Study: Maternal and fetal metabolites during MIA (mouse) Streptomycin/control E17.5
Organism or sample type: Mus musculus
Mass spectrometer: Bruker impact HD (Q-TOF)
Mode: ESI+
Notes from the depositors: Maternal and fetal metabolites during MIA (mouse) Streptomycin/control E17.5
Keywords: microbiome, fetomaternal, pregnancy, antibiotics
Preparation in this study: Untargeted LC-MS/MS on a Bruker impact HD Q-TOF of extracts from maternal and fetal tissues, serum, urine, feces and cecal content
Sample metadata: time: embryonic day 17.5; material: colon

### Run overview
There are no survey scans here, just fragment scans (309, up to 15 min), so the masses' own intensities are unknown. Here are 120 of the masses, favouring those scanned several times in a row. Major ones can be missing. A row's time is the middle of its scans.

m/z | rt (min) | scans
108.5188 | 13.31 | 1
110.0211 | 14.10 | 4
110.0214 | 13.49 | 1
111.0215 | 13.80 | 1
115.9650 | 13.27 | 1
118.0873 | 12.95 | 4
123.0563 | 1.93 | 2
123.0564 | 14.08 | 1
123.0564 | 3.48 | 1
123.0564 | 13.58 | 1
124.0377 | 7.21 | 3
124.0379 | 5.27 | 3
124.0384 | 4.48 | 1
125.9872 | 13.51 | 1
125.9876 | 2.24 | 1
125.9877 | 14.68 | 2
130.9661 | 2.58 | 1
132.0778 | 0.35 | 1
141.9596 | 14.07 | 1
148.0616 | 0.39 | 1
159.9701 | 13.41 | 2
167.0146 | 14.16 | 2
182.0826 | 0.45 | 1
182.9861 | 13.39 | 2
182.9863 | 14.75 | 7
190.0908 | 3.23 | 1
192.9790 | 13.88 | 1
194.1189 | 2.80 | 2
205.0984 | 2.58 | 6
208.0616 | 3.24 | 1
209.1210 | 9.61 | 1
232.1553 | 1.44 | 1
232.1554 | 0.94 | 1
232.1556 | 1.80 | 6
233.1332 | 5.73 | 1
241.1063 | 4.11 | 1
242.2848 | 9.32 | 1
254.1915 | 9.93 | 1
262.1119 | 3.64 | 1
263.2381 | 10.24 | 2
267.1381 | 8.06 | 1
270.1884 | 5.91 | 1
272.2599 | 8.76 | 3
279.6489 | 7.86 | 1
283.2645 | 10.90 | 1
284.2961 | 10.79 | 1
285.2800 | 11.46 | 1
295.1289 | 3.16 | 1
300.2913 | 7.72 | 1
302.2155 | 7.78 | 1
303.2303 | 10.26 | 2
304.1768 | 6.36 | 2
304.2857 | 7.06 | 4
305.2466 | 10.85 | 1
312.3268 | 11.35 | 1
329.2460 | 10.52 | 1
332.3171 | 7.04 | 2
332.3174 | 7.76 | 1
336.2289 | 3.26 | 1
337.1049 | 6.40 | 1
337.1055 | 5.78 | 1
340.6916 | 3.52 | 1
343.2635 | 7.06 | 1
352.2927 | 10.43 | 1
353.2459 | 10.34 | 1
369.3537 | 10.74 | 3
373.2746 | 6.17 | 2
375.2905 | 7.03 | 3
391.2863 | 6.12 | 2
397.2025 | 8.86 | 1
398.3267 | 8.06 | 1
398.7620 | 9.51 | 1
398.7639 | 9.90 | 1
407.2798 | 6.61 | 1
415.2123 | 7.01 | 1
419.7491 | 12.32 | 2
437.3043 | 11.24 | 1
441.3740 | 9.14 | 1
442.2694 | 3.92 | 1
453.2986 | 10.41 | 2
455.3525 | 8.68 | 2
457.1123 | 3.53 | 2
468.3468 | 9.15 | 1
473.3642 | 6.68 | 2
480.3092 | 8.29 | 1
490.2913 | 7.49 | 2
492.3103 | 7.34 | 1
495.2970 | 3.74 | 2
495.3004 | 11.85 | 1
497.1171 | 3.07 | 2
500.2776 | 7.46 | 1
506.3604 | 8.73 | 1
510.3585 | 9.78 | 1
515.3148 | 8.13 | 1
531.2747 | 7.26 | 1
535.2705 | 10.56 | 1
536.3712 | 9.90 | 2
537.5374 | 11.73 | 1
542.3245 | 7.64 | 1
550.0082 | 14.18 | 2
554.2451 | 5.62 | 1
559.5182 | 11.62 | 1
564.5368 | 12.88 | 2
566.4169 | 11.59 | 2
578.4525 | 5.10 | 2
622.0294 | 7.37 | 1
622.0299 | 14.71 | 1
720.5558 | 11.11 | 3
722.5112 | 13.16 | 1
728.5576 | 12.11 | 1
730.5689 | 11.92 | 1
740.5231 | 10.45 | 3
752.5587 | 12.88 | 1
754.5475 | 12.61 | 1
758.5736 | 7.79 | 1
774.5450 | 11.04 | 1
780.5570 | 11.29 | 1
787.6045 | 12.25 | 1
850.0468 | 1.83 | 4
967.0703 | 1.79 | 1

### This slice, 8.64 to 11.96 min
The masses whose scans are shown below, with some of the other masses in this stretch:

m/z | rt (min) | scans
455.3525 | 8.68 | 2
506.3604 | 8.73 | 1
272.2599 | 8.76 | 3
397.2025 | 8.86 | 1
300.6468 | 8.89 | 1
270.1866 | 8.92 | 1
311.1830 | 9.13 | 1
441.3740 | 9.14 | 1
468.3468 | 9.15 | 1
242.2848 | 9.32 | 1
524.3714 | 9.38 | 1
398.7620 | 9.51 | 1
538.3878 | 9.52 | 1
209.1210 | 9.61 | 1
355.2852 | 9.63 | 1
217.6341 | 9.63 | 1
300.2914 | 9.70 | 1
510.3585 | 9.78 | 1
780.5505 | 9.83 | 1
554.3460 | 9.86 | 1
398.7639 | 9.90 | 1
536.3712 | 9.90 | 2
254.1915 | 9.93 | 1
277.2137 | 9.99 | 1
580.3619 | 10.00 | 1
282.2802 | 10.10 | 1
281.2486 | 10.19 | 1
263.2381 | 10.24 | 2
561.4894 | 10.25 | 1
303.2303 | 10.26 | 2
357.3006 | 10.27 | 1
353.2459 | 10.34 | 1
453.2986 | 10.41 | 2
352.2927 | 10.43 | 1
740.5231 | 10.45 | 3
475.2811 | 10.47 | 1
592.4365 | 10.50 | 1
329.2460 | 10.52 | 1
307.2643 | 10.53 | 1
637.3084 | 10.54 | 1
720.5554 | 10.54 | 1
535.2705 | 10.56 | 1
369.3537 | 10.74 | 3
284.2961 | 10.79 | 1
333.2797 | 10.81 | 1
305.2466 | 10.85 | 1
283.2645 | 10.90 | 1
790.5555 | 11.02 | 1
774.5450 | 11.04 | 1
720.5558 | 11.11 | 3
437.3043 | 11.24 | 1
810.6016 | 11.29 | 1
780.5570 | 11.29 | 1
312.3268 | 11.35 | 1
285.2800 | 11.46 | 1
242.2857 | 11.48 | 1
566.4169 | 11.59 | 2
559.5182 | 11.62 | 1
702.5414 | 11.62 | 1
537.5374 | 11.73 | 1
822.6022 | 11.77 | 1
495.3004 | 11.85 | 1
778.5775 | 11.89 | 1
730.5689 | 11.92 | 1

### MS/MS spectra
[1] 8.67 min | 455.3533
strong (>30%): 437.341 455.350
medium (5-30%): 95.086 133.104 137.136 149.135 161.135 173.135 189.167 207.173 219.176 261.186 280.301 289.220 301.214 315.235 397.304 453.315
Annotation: Ion formula C30H47O3+; adduct and structure open.

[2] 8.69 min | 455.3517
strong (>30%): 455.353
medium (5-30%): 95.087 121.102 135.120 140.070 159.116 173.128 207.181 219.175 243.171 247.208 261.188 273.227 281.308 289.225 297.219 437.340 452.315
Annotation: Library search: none. No confident formula. Losses from the precursor: H2O to 437.340. Fragments with one fitting formula: 121.102 C9H13+.

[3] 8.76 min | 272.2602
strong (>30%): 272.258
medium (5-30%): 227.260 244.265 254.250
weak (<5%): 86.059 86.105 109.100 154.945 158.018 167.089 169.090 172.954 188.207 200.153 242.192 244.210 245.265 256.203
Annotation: Tentative composition C16H34NO2+. Confidence 0.84.

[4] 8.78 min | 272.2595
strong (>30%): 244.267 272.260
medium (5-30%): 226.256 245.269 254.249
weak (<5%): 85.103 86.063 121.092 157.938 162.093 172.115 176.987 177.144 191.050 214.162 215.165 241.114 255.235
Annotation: Ion formula C16H34NO2+; adduct and structure open. This scan alone may not settle the call.

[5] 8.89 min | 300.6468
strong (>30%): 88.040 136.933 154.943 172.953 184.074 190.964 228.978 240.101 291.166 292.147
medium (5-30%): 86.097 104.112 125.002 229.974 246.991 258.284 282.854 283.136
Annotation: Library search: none. No confident formula. Fragments with one fitting formula: 88.040 C3H6NO2+, 86.097 C5H12N+.

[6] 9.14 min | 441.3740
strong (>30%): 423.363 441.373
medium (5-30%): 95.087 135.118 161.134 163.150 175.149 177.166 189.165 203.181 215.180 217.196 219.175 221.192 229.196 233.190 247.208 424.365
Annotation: Ion formula C30H49O2+; adduct and structure open. Confidence 1.00. Likely class: Prenol lipids.

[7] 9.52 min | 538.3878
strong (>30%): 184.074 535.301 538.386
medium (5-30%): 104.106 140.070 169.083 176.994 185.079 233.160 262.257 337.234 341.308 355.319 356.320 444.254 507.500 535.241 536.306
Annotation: Assigned product ions: 184.074 C5H15NO4P+, 140.070 C7H10NO2+, 104.106 C5H14NO+. Fragments are those of a lysophosphatidylcholine. Mass fits LPC 19:0, C27H56NO7P, as [M+H]+.

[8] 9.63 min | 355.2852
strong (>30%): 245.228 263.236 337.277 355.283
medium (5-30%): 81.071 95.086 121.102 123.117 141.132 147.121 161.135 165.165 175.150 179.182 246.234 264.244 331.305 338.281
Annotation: Tentative: MG 18:2 (C21H38O4, [M+H]+).

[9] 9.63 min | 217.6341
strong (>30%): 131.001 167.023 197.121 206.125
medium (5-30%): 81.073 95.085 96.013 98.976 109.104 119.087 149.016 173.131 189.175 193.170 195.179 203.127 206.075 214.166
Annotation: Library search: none. No confident formula.

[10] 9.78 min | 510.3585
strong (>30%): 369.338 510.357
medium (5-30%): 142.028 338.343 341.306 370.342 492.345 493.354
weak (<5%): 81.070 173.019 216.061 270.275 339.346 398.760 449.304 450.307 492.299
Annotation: Peaks explained: 492.345 C25H51NO6P+, 369.338 C23H45O3+, 338.343 C22H44NO+. lysophosphatidylethanolamine; LPE 20:0; C25H52NO7P; [M+H]+.

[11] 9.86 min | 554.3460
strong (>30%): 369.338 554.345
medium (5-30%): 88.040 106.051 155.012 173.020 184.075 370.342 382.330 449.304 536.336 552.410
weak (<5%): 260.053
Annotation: [M+H]+ of LPS 20:0, C26H52NO9P. Confidence 0.92.

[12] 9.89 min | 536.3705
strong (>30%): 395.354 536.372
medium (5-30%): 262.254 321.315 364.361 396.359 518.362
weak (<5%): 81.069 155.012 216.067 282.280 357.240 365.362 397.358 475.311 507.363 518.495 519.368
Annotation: Assigned ions: 518.362 C27H53NO6P+, 395.354 C25H47O3+. lysophosphatidylethanolamine; LPE 22:1; C27H54NO7P; [M+H]+. Double-bond position and branching are not determined.

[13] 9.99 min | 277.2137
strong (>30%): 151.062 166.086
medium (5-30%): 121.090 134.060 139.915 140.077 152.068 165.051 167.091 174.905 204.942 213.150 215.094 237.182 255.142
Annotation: Ion formula C16H30NaO2+; adduct and structure open. Another ion of the same compound would help confirm this. Much of the strong signal is not assigned to this ion.

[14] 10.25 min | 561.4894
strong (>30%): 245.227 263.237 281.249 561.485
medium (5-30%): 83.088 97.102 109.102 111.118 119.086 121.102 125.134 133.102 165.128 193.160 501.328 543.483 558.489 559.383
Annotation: Assigned product ions: 281.249 C18H33O2+, 263.237 C18H31O+, 245.227 C18H29+, 125.134 C9H17+, 111.118 C8H15+, 97.102 C7H13+. Ion formula C36H65O4+; adduct and structure open. Confidence 1.00. Likely class: Fatty Acyls.

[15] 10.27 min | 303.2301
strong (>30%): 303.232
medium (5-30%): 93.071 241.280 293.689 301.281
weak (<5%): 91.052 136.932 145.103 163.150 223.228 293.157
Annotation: Ion formula C18H32NaO2+; adduct and structure open. Another ion of the same compound would help confirm this.

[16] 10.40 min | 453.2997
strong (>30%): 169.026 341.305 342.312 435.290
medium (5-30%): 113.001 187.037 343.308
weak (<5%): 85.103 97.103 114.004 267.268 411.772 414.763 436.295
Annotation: [M+H]+ of C22H45O7P; a weak lead is CCCCCCCCCCCCCCCCCC(=O)OCC(O)COP(=O)(O)OC or something close to it. Confidence 0.52. Likely class: Glycerophospholipids.
Candidates for C22H45O7P [M+H]+, with the chance of each:
  0.37 CCCCCCCCCCCCCCCCCC(=O)OCC(O)COP(=O)(O)OC
  0.03 CCCCCCCCCCCCCCCCCC(=O)OC(CO)COP(=O)(O)OC (in silico)
  0.60 not listed

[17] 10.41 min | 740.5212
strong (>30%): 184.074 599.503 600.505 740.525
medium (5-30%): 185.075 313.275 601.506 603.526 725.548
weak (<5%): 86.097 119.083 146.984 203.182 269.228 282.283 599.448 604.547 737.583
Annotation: Assigned ions: 599.503 C39H67O4+, 313.275 C19H37O3+, 184.074 C5H15NO4P+. Ion formula C41H75NO8P+; adduct and structure open. Confidence 1.00. Likely class: Glycerophospholipids.

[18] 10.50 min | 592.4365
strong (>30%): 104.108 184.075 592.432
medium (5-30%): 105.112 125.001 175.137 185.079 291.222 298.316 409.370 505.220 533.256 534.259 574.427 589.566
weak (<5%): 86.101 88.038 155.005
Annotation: Peaks explained: 409.370 C26H49O3+, 104.108 C5H14NO+. Lipid: LPC 23:1 (C31H62NO7P, [M+H]+).

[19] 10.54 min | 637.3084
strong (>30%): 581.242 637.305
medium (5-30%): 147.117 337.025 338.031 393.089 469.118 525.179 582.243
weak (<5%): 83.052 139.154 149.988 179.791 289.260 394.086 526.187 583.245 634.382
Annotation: Tentative composition C33H51O8P2+. Confidence 0.58.
Candidates for C33H50O8P2 [M+H]+, with the chance of each:
  0.29 CC(C)(C)c1ccc(OP2(=O)OCC3(CO2)COP(=O)(Oc2ccc(C(C)(C)C)cc2C(C)(C)C)OC3)c(C(C)(C)C)c1
  0.71 not listed

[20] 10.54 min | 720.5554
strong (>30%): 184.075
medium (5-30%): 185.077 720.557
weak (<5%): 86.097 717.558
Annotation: phosphatidylcholine; PC 31:0; C39H78NO8P; [M+H]+.

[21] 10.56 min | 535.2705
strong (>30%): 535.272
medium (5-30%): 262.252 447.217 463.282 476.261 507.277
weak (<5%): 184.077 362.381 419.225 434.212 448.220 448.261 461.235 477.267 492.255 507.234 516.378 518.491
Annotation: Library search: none. No confident formula. Losses from the precursor: CO to 507.277.

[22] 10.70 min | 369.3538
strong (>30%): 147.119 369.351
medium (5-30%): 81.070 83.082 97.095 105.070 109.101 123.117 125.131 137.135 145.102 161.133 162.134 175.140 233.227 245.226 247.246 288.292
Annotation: Ion formula C27H45+; adduct and structure open. This scan alone may not settle the call.

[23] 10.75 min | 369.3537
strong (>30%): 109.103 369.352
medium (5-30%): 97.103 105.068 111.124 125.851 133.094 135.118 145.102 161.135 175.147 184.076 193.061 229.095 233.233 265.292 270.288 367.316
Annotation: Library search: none. No confident formula. Fragments with one fitting formula: 145.102 C11H13+, 135.118 C10H15+, 109.103 C8H13+.

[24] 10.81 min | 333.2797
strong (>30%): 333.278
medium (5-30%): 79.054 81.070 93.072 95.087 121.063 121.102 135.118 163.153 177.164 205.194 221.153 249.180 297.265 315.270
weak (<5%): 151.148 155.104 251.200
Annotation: Ion formula C22H37O2+; adduct and structure open. Confidence 1.00.

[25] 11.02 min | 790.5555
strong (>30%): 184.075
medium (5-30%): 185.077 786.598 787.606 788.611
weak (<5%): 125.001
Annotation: Likely formula C42H80NO10P ([M+H]+, ion C42H81NO10P+). Confidence 0.92. Likely class: Glycerophospholipids.

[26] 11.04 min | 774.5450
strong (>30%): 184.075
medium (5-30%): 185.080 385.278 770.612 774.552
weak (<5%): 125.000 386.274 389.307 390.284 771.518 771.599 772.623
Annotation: Ion formula C45H77NO7P+; adduct and structure open. Confidence 0.99. Likely class: Glycerophospholipids.

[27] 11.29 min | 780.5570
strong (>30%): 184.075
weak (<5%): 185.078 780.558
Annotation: [M+H]+ of PC 36:5, C44H78NO8P (rule-based lipid annotation).

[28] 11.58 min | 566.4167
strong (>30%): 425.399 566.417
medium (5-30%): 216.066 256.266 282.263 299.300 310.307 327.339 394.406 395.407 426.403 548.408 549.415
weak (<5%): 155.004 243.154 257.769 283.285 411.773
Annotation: Peaks explained: 548.408 C29H59NO6P+, 425.399 C27H53O3+. Lipid: LPE 24:0 (C29H60NO7P, [M+H]+).

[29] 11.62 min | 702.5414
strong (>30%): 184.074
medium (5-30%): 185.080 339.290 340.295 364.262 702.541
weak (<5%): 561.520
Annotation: Ion formula C39H77NO7P+; adduct and structure open. Confidence 0.96. Likely class: Glycerophospholipids.

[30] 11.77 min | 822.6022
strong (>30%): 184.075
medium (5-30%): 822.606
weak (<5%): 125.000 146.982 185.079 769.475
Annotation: Tentative composition C47H85NO8P+.

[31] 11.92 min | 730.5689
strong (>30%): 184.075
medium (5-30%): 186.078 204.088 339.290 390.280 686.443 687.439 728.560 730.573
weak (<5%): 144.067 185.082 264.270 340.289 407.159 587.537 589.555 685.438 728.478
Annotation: Tentative composition C41H81NO7P+.

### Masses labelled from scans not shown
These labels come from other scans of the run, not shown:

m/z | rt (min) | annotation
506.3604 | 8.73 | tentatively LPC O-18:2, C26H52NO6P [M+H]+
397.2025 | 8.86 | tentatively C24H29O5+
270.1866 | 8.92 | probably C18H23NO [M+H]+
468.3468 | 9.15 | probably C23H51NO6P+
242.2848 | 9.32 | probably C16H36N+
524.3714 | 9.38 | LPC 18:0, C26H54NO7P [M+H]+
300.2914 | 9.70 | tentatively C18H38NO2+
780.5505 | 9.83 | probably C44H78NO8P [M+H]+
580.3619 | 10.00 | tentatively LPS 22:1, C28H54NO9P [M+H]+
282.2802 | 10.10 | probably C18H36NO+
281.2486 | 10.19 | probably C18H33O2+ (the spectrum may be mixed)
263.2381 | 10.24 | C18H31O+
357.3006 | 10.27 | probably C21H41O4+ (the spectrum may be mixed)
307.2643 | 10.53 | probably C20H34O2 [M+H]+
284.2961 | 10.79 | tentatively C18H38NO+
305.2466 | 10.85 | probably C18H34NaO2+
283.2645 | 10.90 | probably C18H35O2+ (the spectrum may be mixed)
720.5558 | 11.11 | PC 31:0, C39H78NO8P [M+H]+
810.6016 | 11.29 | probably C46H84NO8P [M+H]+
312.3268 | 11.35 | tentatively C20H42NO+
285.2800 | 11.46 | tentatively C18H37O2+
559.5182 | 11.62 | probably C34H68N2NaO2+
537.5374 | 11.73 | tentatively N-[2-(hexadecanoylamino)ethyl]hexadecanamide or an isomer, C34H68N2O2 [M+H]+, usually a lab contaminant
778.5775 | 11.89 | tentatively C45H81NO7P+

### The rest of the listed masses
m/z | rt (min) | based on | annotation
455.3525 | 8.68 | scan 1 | probably C30H47O3+
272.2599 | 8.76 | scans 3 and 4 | tentatively C16H34NO2+
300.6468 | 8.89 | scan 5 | not assigned
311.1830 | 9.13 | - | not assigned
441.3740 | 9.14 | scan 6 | C30H49O2+
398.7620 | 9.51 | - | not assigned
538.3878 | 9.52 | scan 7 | LPC 19:0, C27H56NO7P [M+H]+
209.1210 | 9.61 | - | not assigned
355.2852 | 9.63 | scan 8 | tentatively MG 18:2 or an isomer, C21H38O4 [M+H]+
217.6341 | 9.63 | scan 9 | not assigned
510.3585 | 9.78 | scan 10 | LPE 20:0, C25H52NO7P [M+H]+
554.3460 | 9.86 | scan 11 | LPS 20:0, C26H52NO9P [M+H]+
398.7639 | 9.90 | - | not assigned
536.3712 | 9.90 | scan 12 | LPE 22:1, C27H54NO7P [M+H]+
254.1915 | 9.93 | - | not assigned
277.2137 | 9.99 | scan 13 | probably C16H30NaO2+ (the spectrum may be mixed)
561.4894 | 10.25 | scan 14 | C36H65O4+
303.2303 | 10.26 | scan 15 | probably C18H32NaO2+
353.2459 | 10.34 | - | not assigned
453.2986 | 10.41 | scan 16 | tentatively CCCCCCCCCCCCCCCCCC(=O)OCC(O)COP(=O)(O)OC or an isomer, C22H45O7P [M+H]+
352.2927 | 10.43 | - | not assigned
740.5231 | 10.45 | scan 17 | C41H75NO8P+
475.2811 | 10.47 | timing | probably [M+Na]+ of the molecule that gives 453.2986 (tentatively CCCCCCCCCCCCCCCCCC(=O)OCC(O)COP(=O)(O)OC or an isomer)
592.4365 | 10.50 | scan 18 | LPC 23:1, C31H62NO7P [M+H]+
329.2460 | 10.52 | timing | probably [M+Na]+ of the molecule that gives 307.2643 (C20H34O2)
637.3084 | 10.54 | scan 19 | tentatively C33H51O8P2+
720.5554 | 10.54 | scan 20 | PC 31:0, C39H78NO8P [M+H]+
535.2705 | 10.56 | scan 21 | not assigned
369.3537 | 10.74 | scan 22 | probably C27H45+
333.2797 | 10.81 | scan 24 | C22H37O2+
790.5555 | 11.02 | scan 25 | probably C42H80NO10P [M+H]+
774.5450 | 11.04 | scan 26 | C45H77NO7P+
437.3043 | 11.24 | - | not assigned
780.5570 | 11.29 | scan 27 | PC 36:5, C44H78NO8P [M+H]+
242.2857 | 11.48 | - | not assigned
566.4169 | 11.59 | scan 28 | LPE 24:0, C29H60NO7P [M+H]+
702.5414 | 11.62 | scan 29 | C39H77NO7P+
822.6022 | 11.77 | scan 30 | tentatively C47H85NO8P+
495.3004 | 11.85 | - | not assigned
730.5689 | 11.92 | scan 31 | tentatively C41H81NO7P+

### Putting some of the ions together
- At 10.41 min, 2 masses probably come from one molecule, tentatively CCCCCCCCCCCCCCCCCC(=O)OCC(O)COP(=O)(O)OC or an isomer (C22H45O7P): 453.2986 [M+H]+ and 475.2811 [M+Na]+.
- At 10.53 min, 2 masses probably come from one molecule, C20H34O2: 307.2643 [M+H]+ and 329.2460 [M+Na]+.